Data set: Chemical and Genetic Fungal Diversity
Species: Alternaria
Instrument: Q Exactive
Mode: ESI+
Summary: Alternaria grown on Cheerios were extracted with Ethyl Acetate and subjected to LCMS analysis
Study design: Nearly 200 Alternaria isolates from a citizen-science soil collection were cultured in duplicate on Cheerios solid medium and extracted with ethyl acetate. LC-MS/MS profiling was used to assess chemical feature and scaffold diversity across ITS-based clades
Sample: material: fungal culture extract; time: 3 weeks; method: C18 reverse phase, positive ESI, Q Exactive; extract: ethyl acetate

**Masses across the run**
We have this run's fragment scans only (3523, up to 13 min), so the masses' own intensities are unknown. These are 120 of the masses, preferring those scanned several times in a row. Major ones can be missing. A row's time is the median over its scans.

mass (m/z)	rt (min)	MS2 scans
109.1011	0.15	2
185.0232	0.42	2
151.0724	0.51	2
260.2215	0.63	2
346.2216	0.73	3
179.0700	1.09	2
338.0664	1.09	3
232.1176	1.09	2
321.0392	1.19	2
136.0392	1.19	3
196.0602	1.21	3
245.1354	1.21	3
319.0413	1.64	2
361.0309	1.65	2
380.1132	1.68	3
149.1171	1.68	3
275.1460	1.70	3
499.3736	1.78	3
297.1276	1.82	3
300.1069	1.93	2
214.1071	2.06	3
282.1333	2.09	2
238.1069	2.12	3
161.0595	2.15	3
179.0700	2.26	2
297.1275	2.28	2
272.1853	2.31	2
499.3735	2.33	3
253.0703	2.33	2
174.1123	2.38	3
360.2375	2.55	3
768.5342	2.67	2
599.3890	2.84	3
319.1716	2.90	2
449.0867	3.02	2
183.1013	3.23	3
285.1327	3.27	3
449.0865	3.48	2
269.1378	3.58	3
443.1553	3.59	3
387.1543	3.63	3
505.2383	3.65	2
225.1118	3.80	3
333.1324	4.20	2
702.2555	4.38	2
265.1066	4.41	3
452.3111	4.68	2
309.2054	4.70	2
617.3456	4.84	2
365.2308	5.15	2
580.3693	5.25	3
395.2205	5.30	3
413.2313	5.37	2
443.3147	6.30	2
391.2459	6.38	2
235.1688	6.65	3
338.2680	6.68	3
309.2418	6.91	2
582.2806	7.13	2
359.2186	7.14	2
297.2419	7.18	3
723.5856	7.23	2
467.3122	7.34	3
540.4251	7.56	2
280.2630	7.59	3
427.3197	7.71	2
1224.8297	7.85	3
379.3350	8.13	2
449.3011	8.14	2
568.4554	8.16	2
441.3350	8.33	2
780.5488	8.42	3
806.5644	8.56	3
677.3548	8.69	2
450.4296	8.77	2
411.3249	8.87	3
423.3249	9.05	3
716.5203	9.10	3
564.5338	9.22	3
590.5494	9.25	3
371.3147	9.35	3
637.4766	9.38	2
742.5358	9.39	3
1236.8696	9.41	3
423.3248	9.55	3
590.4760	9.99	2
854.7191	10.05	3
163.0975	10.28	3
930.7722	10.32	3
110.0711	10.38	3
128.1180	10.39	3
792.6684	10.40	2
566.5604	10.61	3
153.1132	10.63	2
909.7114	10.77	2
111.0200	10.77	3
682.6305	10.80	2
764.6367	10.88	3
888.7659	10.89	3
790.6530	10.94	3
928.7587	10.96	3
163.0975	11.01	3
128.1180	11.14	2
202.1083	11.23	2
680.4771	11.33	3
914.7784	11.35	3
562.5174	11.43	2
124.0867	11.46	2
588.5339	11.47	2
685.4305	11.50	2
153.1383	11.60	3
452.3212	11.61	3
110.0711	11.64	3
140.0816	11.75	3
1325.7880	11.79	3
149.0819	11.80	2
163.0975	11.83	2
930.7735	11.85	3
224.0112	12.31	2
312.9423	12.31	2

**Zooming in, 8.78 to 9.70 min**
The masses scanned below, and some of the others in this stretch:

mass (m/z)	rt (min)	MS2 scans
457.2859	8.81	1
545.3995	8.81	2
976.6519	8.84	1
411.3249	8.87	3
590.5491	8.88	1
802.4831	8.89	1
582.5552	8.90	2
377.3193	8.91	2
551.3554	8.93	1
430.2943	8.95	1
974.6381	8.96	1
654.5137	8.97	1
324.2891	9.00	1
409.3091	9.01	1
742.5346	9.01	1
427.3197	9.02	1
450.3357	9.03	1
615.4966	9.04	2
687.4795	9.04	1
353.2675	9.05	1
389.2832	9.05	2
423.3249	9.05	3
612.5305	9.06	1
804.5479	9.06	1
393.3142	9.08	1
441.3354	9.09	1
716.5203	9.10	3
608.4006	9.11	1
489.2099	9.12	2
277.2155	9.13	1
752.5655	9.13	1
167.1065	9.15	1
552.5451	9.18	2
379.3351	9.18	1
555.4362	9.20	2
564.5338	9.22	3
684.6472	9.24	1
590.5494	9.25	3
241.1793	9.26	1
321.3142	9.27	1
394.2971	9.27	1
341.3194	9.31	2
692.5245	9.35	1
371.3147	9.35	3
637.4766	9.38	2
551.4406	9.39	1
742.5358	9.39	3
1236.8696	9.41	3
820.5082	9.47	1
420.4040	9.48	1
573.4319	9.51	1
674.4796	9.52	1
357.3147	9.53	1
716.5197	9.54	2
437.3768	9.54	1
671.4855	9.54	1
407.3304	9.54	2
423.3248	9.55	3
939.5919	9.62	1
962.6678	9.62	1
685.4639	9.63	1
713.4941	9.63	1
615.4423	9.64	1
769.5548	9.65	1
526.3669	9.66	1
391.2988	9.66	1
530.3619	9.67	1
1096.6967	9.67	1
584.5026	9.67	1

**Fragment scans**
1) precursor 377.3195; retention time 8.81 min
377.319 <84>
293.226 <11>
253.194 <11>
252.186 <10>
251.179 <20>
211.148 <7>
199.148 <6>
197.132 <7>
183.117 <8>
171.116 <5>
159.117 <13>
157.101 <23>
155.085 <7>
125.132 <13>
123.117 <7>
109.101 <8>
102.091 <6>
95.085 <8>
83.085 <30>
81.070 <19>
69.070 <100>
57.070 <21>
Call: The ion is C28H41+.
Peaks: 377.319 C28H41+ (precursor) | 293.226 C22H29+ (C6H12 lost) | 253.194 C19H25+ | 251.179 C19H23+ | 211.148 C16H19+ | 199.148 C15H19+ | 197.132 C15H17+ | 183.117 C14H15+ | 171.116 C13H15+ | 159.117 C12H15+ | 157.101 C12H13+ | 155.085 C12H11+ | 125.132 C9H17+ | 123.117 C9H15+ | 109.101 C8H13+ | 95.085 C7H11+ | 83.085 C6H11+ | 81.070 C6H9+ | 69.070 C5H9+ | 57.070 C4H9+

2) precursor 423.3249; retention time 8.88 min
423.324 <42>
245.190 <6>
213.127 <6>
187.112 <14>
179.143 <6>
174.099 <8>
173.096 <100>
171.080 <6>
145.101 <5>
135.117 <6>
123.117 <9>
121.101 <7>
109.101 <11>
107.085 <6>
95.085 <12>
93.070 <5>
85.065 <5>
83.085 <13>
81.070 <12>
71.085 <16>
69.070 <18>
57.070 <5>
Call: The ion is C29H43O2+.
Peaks: 423.324 C29H43O2+ (precursor) | 245.190 C17H25O+ | 213.127 C15H17O+ | 187.112 C13H15O+ | 179.143 C12H19O+ | 173.096 C12H13O+ | 171.080 C12H11O+ | 145.101 C11H13+ | 135.117 C10H15+ | 123.117 C9H15+ | 121.101 C9H13+ | 109.101 C8H13+ | 107.085 C8H11+ | 95.085 C7H11+ | 93.070 C7H9+ | 85.065 C5H9O+ | 83.085 C6H11+ | 81.070 C6H9+ | 71.085 C5H11+ | 69.070 C5H9+ | 57.070 C4H9+

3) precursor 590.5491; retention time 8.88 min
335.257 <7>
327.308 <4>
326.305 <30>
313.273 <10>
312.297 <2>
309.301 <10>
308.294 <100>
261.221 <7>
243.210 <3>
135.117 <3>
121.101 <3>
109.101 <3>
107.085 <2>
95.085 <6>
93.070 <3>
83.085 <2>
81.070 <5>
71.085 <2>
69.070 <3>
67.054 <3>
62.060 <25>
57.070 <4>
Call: C38H72NO3+; most likely C38H71NO3 as [M+H]+. No structure assigned.
Peaks: 335.257 C21H35O3+ | 326.305 C20H40NO2+ | 313.273 C19H37O3+ | 308.294 C20H38NO+ | 261.221 C18H29O+ | 95.085 C7H11+ | 81.070 C6H9+ | 62.060 C2H8NO+
Ranked candidates for C38H71NO3 [M+H]+: 2-[(9Z)-octadecenoylamino]ethyl (9Z)-octadecenoate, CCCCCCCCC=CCCCCCCCC(=O)NCCOC(=O)CCCCCCCC=CCCCCCCCC 0.48 | N-(2-hydroxyethyl)-N-[(Z)-octadec-9-enoyl]octadec-9-enamide, CCCCCCCCC=CCCCCCCCC(=O)N(CCO)C(=O)CCCCCCCC=CCCCCCCCC 0.17 | not listed 0.35

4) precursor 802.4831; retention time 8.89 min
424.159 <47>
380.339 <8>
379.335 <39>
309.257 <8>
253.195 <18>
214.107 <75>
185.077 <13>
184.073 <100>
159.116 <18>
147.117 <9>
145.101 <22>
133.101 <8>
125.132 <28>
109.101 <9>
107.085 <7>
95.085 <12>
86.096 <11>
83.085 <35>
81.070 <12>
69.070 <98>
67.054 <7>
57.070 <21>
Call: Low-mass fragments fit 159.116 C12H15+, 147.117 C11H15+, 145.101 C11H13+, 133.101 C10H13+, 125.132 C9H17+, 109.101 C8H13+, 107.085 C8H11+, 95.085 C7H11+, 86.096 C5H12N+, 83.085 C6H11+, 81.070 C6H9+, 69.070 C5H9+, 67.054 C5H7+, 57.070 C4H9+.

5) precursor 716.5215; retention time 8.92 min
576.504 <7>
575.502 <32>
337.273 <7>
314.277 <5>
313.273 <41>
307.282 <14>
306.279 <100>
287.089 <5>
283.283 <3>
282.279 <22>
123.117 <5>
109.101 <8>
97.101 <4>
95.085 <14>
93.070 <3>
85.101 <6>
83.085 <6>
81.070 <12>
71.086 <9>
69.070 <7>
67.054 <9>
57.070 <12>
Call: Fragments are those of a phosphatidylethanolamine. Mass fits PE 34:2, C39H74NO8P, as [M+H]+.
Peaks: 575.502 C37H67O4+ | 337.273 C21H37O3+ | 313.273 C19H37O3+ | 306.279 C20H36NO+ | 287.089 C9H20O8P+ | 282.279 C18H36NO+ | 123.117 C9H15+ | 109.101 C8H13+ | 95.085 C7H11+ | 85.101 C6H13+ | 83.085 C6H11+ | 81.070 C6H9+ | 71.086 C5H11+ | 69.070 C5H9+ | 67.054 C5H7+ | 57.070 C4H9+

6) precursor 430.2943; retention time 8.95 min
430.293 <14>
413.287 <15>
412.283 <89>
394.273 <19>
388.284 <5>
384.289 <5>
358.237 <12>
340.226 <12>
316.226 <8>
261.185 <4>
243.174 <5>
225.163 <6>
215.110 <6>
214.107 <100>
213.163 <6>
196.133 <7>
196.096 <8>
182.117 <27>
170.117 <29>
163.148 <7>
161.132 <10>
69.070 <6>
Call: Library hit: CCC(C)c1c(O)c(C(=O)C2C3C(C)CC(C)CC3C=CC2C2(C)OC2C)c(O)n1C; C26H39NO4; [M+H]+.
Peaks: 430.293 C26H40NO4+ (precursor) | 412.283 C26H38NO3+ (H2O lost) | 394.273 C26H36NO2+ (2 H2O lost) | 388.284 C24H38NO3+ (C2H2O lost) | 384.289 C25H38NO2+ (CH2O2 lost) | 358.237 C22H32NO3+ (C4H8O lost) | 340.226 C22H30NO2+ (C4H10O2 lost) | 316.226 C20H30NO2+ | 261.185 C17H25O2+ | 243.174 C17H23O+ | 225.163 C17H21+ | 214.107 C10H16NO4+ | 213.163 C16H21+ | 196.133 C11H18NO2+ | 196.096 C10H14NO3+ | 182.117 C10H16NO2+ | 170.117 C9H16NO2+ | 163.148 C12H19+ | 161.132 C12H17+ | 69.070 C5H9+

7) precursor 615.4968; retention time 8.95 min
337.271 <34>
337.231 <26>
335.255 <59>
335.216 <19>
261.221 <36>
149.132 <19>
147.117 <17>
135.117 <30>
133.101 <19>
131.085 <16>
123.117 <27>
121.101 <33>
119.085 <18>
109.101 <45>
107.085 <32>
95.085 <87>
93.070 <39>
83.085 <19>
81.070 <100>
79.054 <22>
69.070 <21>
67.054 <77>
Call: The ion is C39H67O5+. Likely class: Glycerolipids.
Peaks: 261.221 C18H29O+ | 149.132 C11H17+ | 147.117 C11H15+ | 135.117 C10H15+ | 133.101 C10H13+ | 131.085 C10H11+ | 123.117 C9H15+ | 121.101 C9H13+ | 119.085 C9H11+ | 109.101 C8H13+ | 107.085 C8H11+ | 95.085 C7H11+ | 93.070 C7H9+ | 83.085 C6H11+ | 81.070 C6H9+ | 79.054 C6H7+ | 69.070 C5H9+ | 67.054 C5H7+

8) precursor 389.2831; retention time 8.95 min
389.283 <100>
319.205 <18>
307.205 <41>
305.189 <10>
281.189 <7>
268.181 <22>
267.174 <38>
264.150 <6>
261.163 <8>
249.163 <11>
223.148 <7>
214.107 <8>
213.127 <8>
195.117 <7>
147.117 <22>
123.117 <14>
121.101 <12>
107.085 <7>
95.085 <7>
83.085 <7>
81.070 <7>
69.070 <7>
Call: Best ion formula, uncertain: C28H37O+. Another ion of the same compound would help confirm this.
Peaks: 389.283 C28H37O+ (precursor) | 319.205 C23H27O+ (C5H10 lost) | 307.205 C22H27O+ (C6H10 lost) | 305.189 C22H25O+ (C6H12 lost) | 281.189 C20H25O+ | 268.181 C19H24O+• | 267.174 C19H23O+ | 264.150 C19H20O+• | 261.163 C20H21+ | 249.163 C19H21+ | 223.148 C17H19+ | 213.127 C15H17O+ | 195.117 C15H15+ | 147.117 C11H15+ | 123.117 C9H15+ | 121.101 C9H13+ | 107.085 C8H11+ | 95.085 C7H11+ | 83.085 C6H11+ | 81.070 C6H9+ | 69.070 C5H9+

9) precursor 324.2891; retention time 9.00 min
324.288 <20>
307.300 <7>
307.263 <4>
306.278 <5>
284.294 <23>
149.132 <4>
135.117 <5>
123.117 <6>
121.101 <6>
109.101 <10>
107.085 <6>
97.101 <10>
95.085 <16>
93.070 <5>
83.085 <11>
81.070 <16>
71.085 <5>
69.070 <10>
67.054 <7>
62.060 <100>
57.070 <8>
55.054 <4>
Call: Level 3: NAE 18:2 | C20H37NO2 | [M+H]+.
Peaks: 324.288 C20H38NO2+ (precursor) | 307.263 C20H35O2+ (NH3 lost) | 306.278 C20H36NO+ (H2O lost) | 149.132 C11H17+ | 135.117 C10H15+ | 123.117 C9H15+ | 121.101 C9H13+ | 109.101 C8H13+ | 107.085 C8H11+ | 97.101 C7H13+ | 95.085 C7H11+ | 93.070 C7H9+ | 83.085 C6H11+ | 81.070 C6H9+ | 71.085 C5H11+ | 69.070 C5H9+ | 67.054 C5H7+ | 62.060 C2H8NO+ | 57.070 C4H9+ | 55.054 C4H7+

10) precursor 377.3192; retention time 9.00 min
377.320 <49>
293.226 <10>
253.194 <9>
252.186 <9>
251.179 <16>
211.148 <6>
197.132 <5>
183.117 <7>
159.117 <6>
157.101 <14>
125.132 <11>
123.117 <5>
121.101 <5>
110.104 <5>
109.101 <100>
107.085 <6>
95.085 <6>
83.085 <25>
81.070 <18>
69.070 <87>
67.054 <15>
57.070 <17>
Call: The ion is C28H41+.
Peaks: 377.320 C28H41+ (precursor) | 293.226 C22H29+ (C6H12 lost) | 253.194 C19H25+ | 251.179 C19H23+ | 211.148 C16H19+ | 197.132 C15H17+ | 183.117 C14H15+ | 159.117 C12H15+ | 157.101 C12H13+ | 125.132 C9H17+ | 123.117 C9H15+ | 121.101 C9H13+ | 109.101 C8H13+ | 107.085 C8H11+ | 95.085 C7H11+ | 83.085 C6H11+ | 81.070 C6H9+ | 69.070 C5H9+ | 67.054 C5H7+ | 57.070 C4H9+

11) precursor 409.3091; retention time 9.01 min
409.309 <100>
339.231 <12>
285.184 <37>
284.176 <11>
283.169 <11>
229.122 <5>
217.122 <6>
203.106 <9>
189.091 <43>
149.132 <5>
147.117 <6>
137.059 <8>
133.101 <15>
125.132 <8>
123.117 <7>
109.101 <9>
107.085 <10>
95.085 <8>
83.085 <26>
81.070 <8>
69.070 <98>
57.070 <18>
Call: The ion is C28H41O2+. Likely class: Steroids and steroid derivatives.
Peaks: 409.309 C28H41O2+ (precursor) | 339.231 C23H31O2+ (C5H10 lost) | 285.184 C19H25O2+ | 284.176 C19H24O2+• | 283.169 C19H23O2+ | 229.122 C15H17O2+ | 217.122 C14H17O2+ | 203.106 C13H15O2+ | 189.091 C12H13O2+ | 149.132 C11H17+ | 147.117 C11H15+ | 137.059 C8H9O2+ | 133.101 C10H13+ | 125.132 C9H17+ | 123.117 C9H15+ | 109.101 C8H13+ | 107.085 C8H11+ | 95.085 C7H11+ | 83.085 C6H11+ | 81.070 C6H9+ | 69.070 C5H9+ | 57.070 C4H9+

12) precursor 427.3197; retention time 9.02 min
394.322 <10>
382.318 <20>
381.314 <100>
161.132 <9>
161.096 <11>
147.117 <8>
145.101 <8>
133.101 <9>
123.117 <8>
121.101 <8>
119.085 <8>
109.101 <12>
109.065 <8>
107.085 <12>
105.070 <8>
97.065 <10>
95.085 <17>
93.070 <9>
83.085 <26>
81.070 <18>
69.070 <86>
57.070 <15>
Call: C28H43O3+; most likely C28H42O3 as [M+H]+. No structure assigned. Likely class: Steroids and steroid derivatives.
Peaks: 381.314 C27H41O+ (CH2O2 lost) | 161.132 C12H17+ | 161.096 C11H13O+ | 147.117 C11H15+ | 145.101 C11H13+ | 133.101 C10H13+ | 123.117 C9H15+ | 121.101 C9H13+ | 119.085 C9H11+ | 109.101 C8H13+ | 109.065 C7H9O+ | 107.085 C8H11+ | 105.070 C8H9+ | 97.065 C6H9O+ | 95.085 C7H11+ | 93.070 C7H9+ | 83.085 C6H11+ | 81.070 C6H9+ | 69.070 C5H9+ | 57.070 C4H9+

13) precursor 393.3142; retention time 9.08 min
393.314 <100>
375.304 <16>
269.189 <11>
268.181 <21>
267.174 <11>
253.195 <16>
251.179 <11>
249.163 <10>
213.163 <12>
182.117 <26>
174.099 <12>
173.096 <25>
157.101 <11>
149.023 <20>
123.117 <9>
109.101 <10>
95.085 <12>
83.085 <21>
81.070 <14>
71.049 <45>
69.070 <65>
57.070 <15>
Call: The ion is C28H41O+. Likely class: Steroids and steroid derivatives.
Peaks: 393.314 C28H41O+ (precursor) | 375.304 C28H39+ (H2O lost) | 269.189 C19H25O+ | 268.181 C19H24O+• | 267.174 C19H23O+ | 253.195 C19H25+ | 251.179 C19H23+ | 249.163 C19H21+ | 213.163 C16H21+ | 173.096 C12H13O+ | 157.101 C12H13+ | 123.117 C9H15+ | 109.101 C8H13+ | 95.085 C7H11+ | 83.085 C6H11+ | 81.070 C6H9+ | 71.049 C4H7O+ | 69.070 C5H9+ | 57.070 C4H9+

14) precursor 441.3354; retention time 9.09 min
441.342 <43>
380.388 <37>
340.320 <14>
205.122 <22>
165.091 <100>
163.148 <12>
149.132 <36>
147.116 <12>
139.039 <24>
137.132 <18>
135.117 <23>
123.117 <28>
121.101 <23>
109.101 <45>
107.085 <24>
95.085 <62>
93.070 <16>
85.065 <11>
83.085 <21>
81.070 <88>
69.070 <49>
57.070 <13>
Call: The ion is C29H45O3+. Likely class: Prenol lipids.
Peaks: 205.122 C13H17O2+ | 165.091 C10H13O2+ | 163.148 C12H19+ | 149.132 C11H17+ | 147.116 C11H15+ | 139.039 C7H7O3+ | 137.132 C10H17+ | 135.117 C10H15+ | 123.117 C9H15+ | 121.101 C9H13+ | 109.101 C8H13+ | 107.085 C8H11+ | 95.085 C7H11+ | 93.070 C7H9+ | 85.065 C5H9O+ | 83.085 C6H11+ | 81.070 C6H9+ | 69.070 C5H9+ | 57.070 C4H9+

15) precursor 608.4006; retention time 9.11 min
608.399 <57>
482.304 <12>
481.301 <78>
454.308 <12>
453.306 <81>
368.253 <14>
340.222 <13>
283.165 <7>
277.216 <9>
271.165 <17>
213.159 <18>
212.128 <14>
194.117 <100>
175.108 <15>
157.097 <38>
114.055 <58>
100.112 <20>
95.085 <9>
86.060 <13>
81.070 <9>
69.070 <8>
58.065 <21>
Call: C31H54N5O7+; most likely C31H53N5O7 as [M+H]+. No structure assigned.
Peaks: 608.399 C31H54N5O7+ (precursor) | 481.301 C24H41N4O6+ | 453.306 C23H41N4O5+ | 368.253 C19H34N3O4+ | 340.222 C17H30N3O4+ | 283.165 C14H23N2O4+ | 277.216 C18H29O2+ | 271.165 C13H23N2O4+ | 213.159 C11H21N2O2+ | 212.128 C11H18NO3+ | 194.117 C11H16NO2+ | 175.108 C7H15N2O3+ | 157.097 C7H13N2O2+ | 114.055 C5H8NO2+ | 100.112 C6H14N+ | 95.085 C7H11+ | 86.060 C4H8NO+ | 81.070 C6H9+ | 69.070 C5H9+ | 58.065 C3H8N+
Ranked candidates for C31H53N5O7 [M+H]+: CCC(C)C1NC(=O)C2CCCN2C(=O)C(C(C)CC)OC(=O)CCNC(=O)C(C)N(C)C(=O)C(C(C)CC)N(C)C1=O 0.07 | CCC(C)C1N=C(O)C2CCCN2C(=O)C(CC(C)C)OC(=O)CCN=C(O)C(C)N(C)C(=O)C(C(C)CC)N(C)C1=O 0.06 | not listed 0.87

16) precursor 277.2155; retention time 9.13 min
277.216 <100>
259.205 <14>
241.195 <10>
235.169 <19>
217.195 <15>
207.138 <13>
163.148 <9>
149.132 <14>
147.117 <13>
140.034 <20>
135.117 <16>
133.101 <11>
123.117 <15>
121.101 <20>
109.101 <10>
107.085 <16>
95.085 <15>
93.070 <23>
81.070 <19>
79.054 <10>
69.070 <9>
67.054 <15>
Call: The ion is C18H29O2+. Likely class: Fatty Acyls.
Peaks: 277.216 C18H29O2+ (precursor) | 259.205 C18H27O+ (H2O lost) | 241.195 C18H25+ (2 H2O lost) | 235.169 C15H23O2+ (C3H6 lost) | 217.195 C16H25+ (C2H4O2 lost) | 207.138 C13H19O2+ (C5H10 lost) | 163.148 C12H19+ | 149.132 C11H17+ | 147.117 C11H15+ | 135.117 C10H15+ | 133.101 C10H13+ | 123.117 C9H15+ | 121.101 C9H13+ | 109.101 C8H13+ | 107.085 C8H11+ | 95.085 C7H11+ | 93.070 C7H9+ | 81.070 C6H9+ | 79.054 C6H7+ | 69.070 C5H9+ | 67.054 C5H7+

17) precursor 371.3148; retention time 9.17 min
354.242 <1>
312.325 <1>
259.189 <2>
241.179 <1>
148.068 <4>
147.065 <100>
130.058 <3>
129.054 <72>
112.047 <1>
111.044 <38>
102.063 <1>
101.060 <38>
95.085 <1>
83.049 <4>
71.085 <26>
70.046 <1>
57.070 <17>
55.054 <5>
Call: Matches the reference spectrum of Di(2-ethylhexyl) adipate. Formula C22H42O4, ion [M+H]+, structure C(CCCC(=O)OCC(CC)CCCC)C(=O)OCC(CC)CCCC.
Peaks: 259.189 C14H27O4+ | 241.179 C14H25O3+ | 147.065 C6H11O4+ | 129.054 C6H9O3+ | 111.044 C6H7O2+ | 101.060 C5H9O2+ | 71.085 C5H11+ | 57.070 C4H9+ | 55.054 C4H7+

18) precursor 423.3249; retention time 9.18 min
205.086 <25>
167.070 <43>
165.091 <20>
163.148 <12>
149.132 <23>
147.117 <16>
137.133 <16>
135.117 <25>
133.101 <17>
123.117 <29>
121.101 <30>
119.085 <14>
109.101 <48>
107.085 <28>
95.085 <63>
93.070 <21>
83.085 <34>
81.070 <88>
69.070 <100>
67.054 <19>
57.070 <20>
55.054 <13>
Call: The ion is C29H43O2+.
Peaks: 165.091 C10H13O2+ | 163.148 C12H19+ | 149.132 C11H17+ | 147.117 C11H15+ | 137.133 C10H17+ | 135.117 C10H15+ | 133.101 C10H13+ | 123.117 C9H15+ | 121.101 C9H13+ | 119.085 C9H11+ | 109.101 C8H13+ | 107.085 C8H11+ | 95.085 C7H11+ | 93.070 C7H9+ | 83.085 C6H11+ | 81.070 C6H9+ | 69.070 C5H9+ | 67.054 C5H7+ | 57.070 C4H9+ | 55.054 C4H7+

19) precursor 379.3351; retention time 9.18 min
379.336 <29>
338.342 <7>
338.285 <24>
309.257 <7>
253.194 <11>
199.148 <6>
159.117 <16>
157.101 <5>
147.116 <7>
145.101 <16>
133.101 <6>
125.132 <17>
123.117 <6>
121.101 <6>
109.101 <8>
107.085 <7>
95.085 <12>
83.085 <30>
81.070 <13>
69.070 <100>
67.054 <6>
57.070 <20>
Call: The ion is C28H43+. Likely class: Steroids and steroid derivatives.
Peaks: 379.336 C28H43+ (precursor) | 309.257 C23H33+ (C5H10 lost) | 253.194 C19H25+ | 199.148 C15H19+ | 159.117 C12H15+ | 157.101 C12H13+ | 147.116 C11H15+ | 145.101 C11H13+ | 133.101 C10H13+ | 125.132 C9H17+ | 123.117 C9H15+ | 121.101 C9H13+ | 109.101 C8H13+ | 107.085 C8H11+ | 95.085 C7H11+ | 83.085 C6H11+ | 81.070 C6H9+ | 69.070 C5H9+ | 67.054 C5H7+ | 57.070 C4H9+
Ranked candidates: Ergosterol, CC(C)C(C)C=CC(C)C1CCC2C3=CC=C4CC(O)CCC4(C)C3CCC21C as [M+H-H2O]+ 0.26 | CC(C)C(C)C=CC(C)C1CCC2C3C(O)C=C4CC(O)CCC4(C)C3CCC12C as [M+H-2H2O]+ 0.08 | CC1=C(C=CC2=CCCC3(C)C2CCC3C(C)C=CC(C)C(C)C)CC(O)CC1 as [M+H-H2O]+ 0.04 | ergosta-7,22-diene-3beta,6beta-diol, CC(C)C(C)C=CC(C)C1CCC2C3=CC(O)C4CC(O)CCC4(C)C3CCC21C as [M+H-2H2O]+ 0.03 | not listed 0.59

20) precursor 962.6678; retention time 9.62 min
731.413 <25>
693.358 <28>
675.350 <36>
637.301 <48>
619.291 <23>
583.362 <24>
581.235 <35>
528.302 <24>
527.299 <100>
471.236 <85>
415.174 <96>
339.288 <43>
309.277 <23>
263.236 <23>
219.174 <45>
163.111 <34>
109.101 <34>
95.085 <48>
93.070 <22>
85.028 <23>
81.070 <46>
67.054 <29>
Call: Low-mass fragments fit 163.111 C11H15O+, 109.101 C8H13+, 95.085 C7H11+, 93.070 C7H9+, 85.028 C4H5O2+, 81.070 C6H9+, 67.054 C5H7+.

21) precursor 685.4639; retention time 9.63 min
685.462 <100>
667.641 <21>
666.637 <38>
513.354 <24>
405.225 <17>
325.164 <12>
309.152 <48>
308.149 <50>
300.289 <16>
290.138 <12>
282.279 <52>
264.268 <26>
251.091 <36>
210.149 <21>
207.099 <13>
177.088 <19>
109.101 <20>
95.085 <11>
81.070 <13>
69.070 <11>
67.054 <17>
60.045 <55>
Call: Best ion formula, uncertain: C39H66NaO8+. This scan alone may not settle the call.

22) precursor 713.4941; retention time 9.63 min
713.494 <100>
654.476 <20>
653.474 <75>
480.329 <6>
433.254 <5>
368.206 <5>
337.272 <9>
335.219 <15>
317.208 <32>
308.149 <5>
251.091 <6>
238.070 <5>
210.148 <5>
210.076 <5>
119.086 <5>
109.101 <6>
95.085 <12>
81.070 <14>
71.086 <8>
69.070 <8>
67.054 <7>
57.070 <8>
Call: Best ion formula, uncertain: C41H70NaO8+. Another ion of the same compound would help confirm this.
Peaks: 713.494 C41H70NaO8+ (precursor) | 653.474 C39H66NaO6+ (C2H4O2 lost) | 433.254 C23H38NaO6+ | 335.219 C18H32NaO4+ | 317.208 C18H30NaO3+ | 251.091 C13H15O5+ | 119.086 C9H11+ | 109.101 C8H13+ | 95.085 C7H11+ | 81.070 C6H9+ | 71.086 C5H11+ | 69.070 C5H9+ | 67.054 C5H7+ | 57.070 C4H9+

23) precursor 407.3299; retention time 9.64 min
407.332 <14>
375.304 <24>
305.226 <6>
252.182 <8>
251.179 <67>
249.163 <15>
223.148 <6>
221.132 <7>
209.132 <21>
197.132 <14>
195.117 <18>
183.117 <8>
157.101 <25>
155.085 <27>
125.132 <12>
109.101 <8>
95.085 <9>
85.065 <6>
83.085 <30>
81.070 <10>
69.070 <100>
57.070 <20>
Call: Best ion formula, uncertain: C29H43O+.
Peaks: 407.332 C29H43O+ (precursor) | 375.304 C28H39+ (CH4O lost) | 305.226 C23H29+ | 251.179 C19H23+ | 249.163 C19H21+ | 223.148 C17H19+ | 221.132 C17H17+ | 209.132 C16H17+ | 197.132 C15H17+ | 195.117 C15H15+ | 183.117 C14H15+ | 157.101 C12H13+ | 155.085 C12H11+ | 125.132 C9H17+ | 109.101 C8H13+ | 95.085 C7H11+ | 85.065 C5H9O+ | 83.085 C6H11+ | 81.070 C6H9+ | 69.070 C5H9+ | 57.070 C4H9+
Ranked candidates for C29H46O3 [M+H-2H2O]+: COC1C=C2C(=CCC3(C)C2CCC3C(C)C=CC(C)C(C)C)C2(C)CCC(O)CC12O 0.17 | not listed 0.83

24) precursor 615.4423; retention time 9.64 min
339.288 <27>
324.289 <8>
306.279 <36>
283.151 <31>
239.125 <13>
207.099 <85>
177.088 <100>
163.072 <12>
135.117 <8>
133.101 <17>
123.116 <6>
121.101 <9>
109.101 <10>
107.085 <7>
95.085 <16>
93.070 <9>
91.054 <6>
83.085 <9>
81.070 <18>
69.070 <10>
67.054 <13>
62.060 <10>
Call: Best ion formula, uncertain: C30H59N6O7+.
Peaks: 339.288 C21H39O3+ | 324.289 C20H38NO2+ | 306.279 C20H36NO+ | 283.151 C11H19N6O3+ | 239.125 C9H15N6O2+ | 207.099 C8H11N6O+ | 177.088 C7H9N6+ | 163.072 C6H7N6+ | 135.117 C10H15+ | 133.101 C10H13+ | 123.116 C9H15+ | 121.101 C9H13+ | 109.101 C8H13+ | 107.085 C8H11+ | 95.085 C7H11+ | 93.070 C7H9+ | 91.054 C7H7+ | 83.085 C6H11+ | 81.070 C6H9+ | 69.070 C5H9+ | 67.054 C5H7+ | 62.060 C2H8NO+

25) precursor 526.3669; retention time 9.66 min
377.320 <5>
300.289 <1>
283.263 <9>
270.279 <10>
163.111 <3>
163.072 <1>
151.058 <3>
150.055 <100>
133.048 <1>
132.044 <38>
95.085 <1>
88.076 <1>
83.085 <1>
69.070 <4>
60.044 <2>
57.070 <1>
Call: Candidate ion formulas, none certain: C36H48NO2+ 0.86. Under C36H48NO2+: fragment formulas: 377.320 C28H41+, 283.263 C18H35O2+, 270.279 C17H36NO+, 150.055 C8H8NO2+, 132.044 C8H6NO+.

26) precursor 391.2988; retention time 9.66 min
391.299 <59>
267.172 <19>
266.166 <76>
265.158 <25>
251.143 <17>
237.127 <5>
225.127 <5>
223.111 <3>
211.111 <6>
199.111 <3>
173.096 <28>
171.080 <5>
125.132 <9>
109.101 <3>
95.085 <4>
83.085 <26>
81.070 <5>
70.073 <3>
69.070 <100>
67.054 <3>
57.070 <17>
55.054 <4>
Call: Best ion formula, uncertain: C28H39O+. Another ion of the same compound would help confirm this.
Peaks: 391.299 C28H39O+ (precursor) | 266.166 C19H22O+• | 265.158 C19H21O+ | 251.143 C18H19O+ | 237.127 C17H17O+ | 225.127 C16H17O+ | 211.111 C15H15O+ | 173.096 C12H13O+ | 171.080 C12H11O+ | 125.132 C9H17+ | 95.085 C7H11+ | 83.085 C6H11+ | 81.070 C6H9+ | 69.070 C5H9+ | 57.070 C4H9+

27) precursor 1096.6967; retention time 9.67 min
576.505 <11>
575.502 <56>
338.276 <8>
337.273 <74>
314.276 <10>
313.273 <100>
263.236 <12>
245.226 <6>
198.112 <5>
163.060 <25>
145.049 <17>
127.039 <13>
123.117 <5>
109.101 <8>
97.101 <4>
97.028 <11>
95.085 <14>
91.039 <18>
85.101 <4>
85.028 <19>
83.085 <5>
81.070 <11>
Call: Low-mass fragments fit 163.060 C6H11O5+, 145.049 C6H9O4+, 127.039 C6H7O3+, 123.117 C9H15+, 109.101 C8H13+, 97.028 C5H5O2+, 95.085 C7H11+, 91.039 C3H7O3+, 85.028 C4H5O2+, 83.085 C6H11+, 81.070 C6H9+. Possible markers: 163.060 (hexose oxonium).

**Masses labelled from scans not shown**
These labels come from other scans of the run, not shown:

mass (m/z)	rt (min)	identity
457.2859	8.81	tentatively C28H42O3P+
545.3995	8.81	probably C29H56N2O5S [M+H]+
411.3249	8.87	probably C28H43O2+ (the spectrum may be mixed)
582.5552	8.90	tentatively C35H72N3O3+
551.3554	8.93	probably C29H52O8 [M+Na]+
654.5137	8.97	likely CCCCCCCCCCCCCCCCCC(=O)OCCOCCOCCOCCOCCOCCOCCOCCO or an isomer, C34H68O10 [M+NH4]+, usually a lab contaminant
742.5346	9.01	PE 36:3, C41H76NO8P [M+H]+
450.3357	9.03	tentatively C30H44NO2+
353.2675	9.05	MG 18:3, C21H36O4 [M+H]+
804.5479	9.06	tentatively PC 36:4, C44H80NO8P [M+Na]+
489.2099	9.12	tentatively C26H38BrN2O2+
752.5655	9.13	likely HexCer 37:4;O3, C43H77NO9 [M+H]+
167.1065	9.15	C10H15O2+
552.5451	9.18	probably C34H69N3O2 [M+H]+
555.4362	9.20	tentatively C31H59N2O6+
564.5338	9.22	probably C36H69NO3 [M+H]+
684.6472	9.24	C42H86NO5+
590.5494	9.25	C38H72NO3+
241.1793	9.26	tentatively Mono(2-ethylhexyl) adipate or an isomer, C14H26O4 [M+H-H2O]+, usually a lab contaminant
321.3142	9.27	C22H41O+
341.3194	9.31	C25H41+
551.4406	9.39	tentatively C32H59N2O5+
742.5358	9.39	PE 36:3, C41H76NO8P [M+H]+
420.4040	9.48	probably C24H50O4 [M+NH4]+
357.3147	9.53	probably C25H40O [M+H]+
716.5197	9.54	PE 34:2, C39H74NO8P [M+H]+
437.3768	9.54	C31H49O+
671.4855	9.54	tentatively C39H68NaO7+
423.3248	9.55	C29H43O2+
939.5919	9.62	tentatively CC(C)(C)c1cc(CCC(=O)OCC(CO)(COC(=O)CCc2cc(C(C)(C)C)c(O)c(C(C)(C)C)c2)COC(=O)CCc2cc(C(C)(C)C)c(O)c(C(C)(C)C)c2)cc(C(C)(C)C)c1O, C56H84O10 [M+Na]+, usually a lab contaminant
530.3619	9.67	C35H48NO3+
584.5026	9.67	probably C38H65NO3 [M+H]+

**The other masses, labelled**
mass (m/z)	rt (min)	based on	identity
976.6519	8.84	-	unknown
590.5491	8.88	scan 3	probably C38H71NO3 [M+H]+
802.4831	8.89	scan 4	unknown
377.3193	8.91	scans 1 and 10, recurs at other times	C28H41+ (perhaps background, or a peak's tail)
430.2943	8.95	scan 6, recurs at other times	putatively CCC(C)c1c(O)c(C(=O)C2C3C(C)CC(C)CC3C=CC2C2(C)OC2C)c(O)n1C, C26H39NO4 [M+H]+ (perhaps background, or a peak's tail)
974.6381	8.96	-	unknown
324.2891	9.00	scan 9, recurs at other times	NAE 18:2, C20H37NO2 [M+H]+ (perhaps background, or a peak's tail)
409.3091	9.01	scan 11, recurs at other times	C28H41O2+ (perhaps background, or a peak's tail)
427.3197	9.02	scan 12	probably C28H42O3 [M+H]+
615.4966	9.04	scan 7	C39H67O5+
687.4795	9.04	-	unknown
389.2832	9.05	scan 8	tentatively C28H37O+
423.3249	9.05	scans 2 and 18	C29H43O2+
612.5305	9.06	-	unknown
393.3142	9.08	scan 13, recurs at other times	C28H41O+ (perhaps background, or a peak's tail)
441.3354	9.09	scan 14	C29H45O3+
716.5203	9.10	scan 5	PE 34:2, C39H74NO8P [M+H]+
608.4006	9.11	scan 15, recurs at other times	probably C31H53N5O7 [M+H]+ (perhaps background, or a peak's tail)
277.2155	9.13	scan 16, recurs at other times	C18H29O2+ (perhaps background, or a peak's tail)
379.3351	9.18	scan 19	C28H43+
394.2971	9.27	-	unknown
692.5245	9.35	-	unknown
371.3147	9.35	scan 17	putatively Di(2-ethylhexyl) adipate, C22H42O4 [M+H]+, usually a lab contaminant
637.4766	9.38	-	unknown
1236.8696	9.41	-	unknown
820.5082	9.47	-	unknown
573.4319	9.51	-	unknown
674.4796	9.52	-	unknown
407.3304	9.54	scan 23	tentatively C29H43O+
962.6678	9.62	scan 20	unknown
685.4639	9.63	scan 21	tentatively C39H66NaO8+
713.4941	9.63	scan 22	tentatively C41H70NaO8+
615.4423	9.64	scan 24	tentatively C30H59N6O7+
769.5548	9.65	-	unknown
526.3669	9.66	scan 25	unknown
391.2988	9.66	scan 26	tentatively C28H39O+
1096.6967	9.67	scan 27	unknown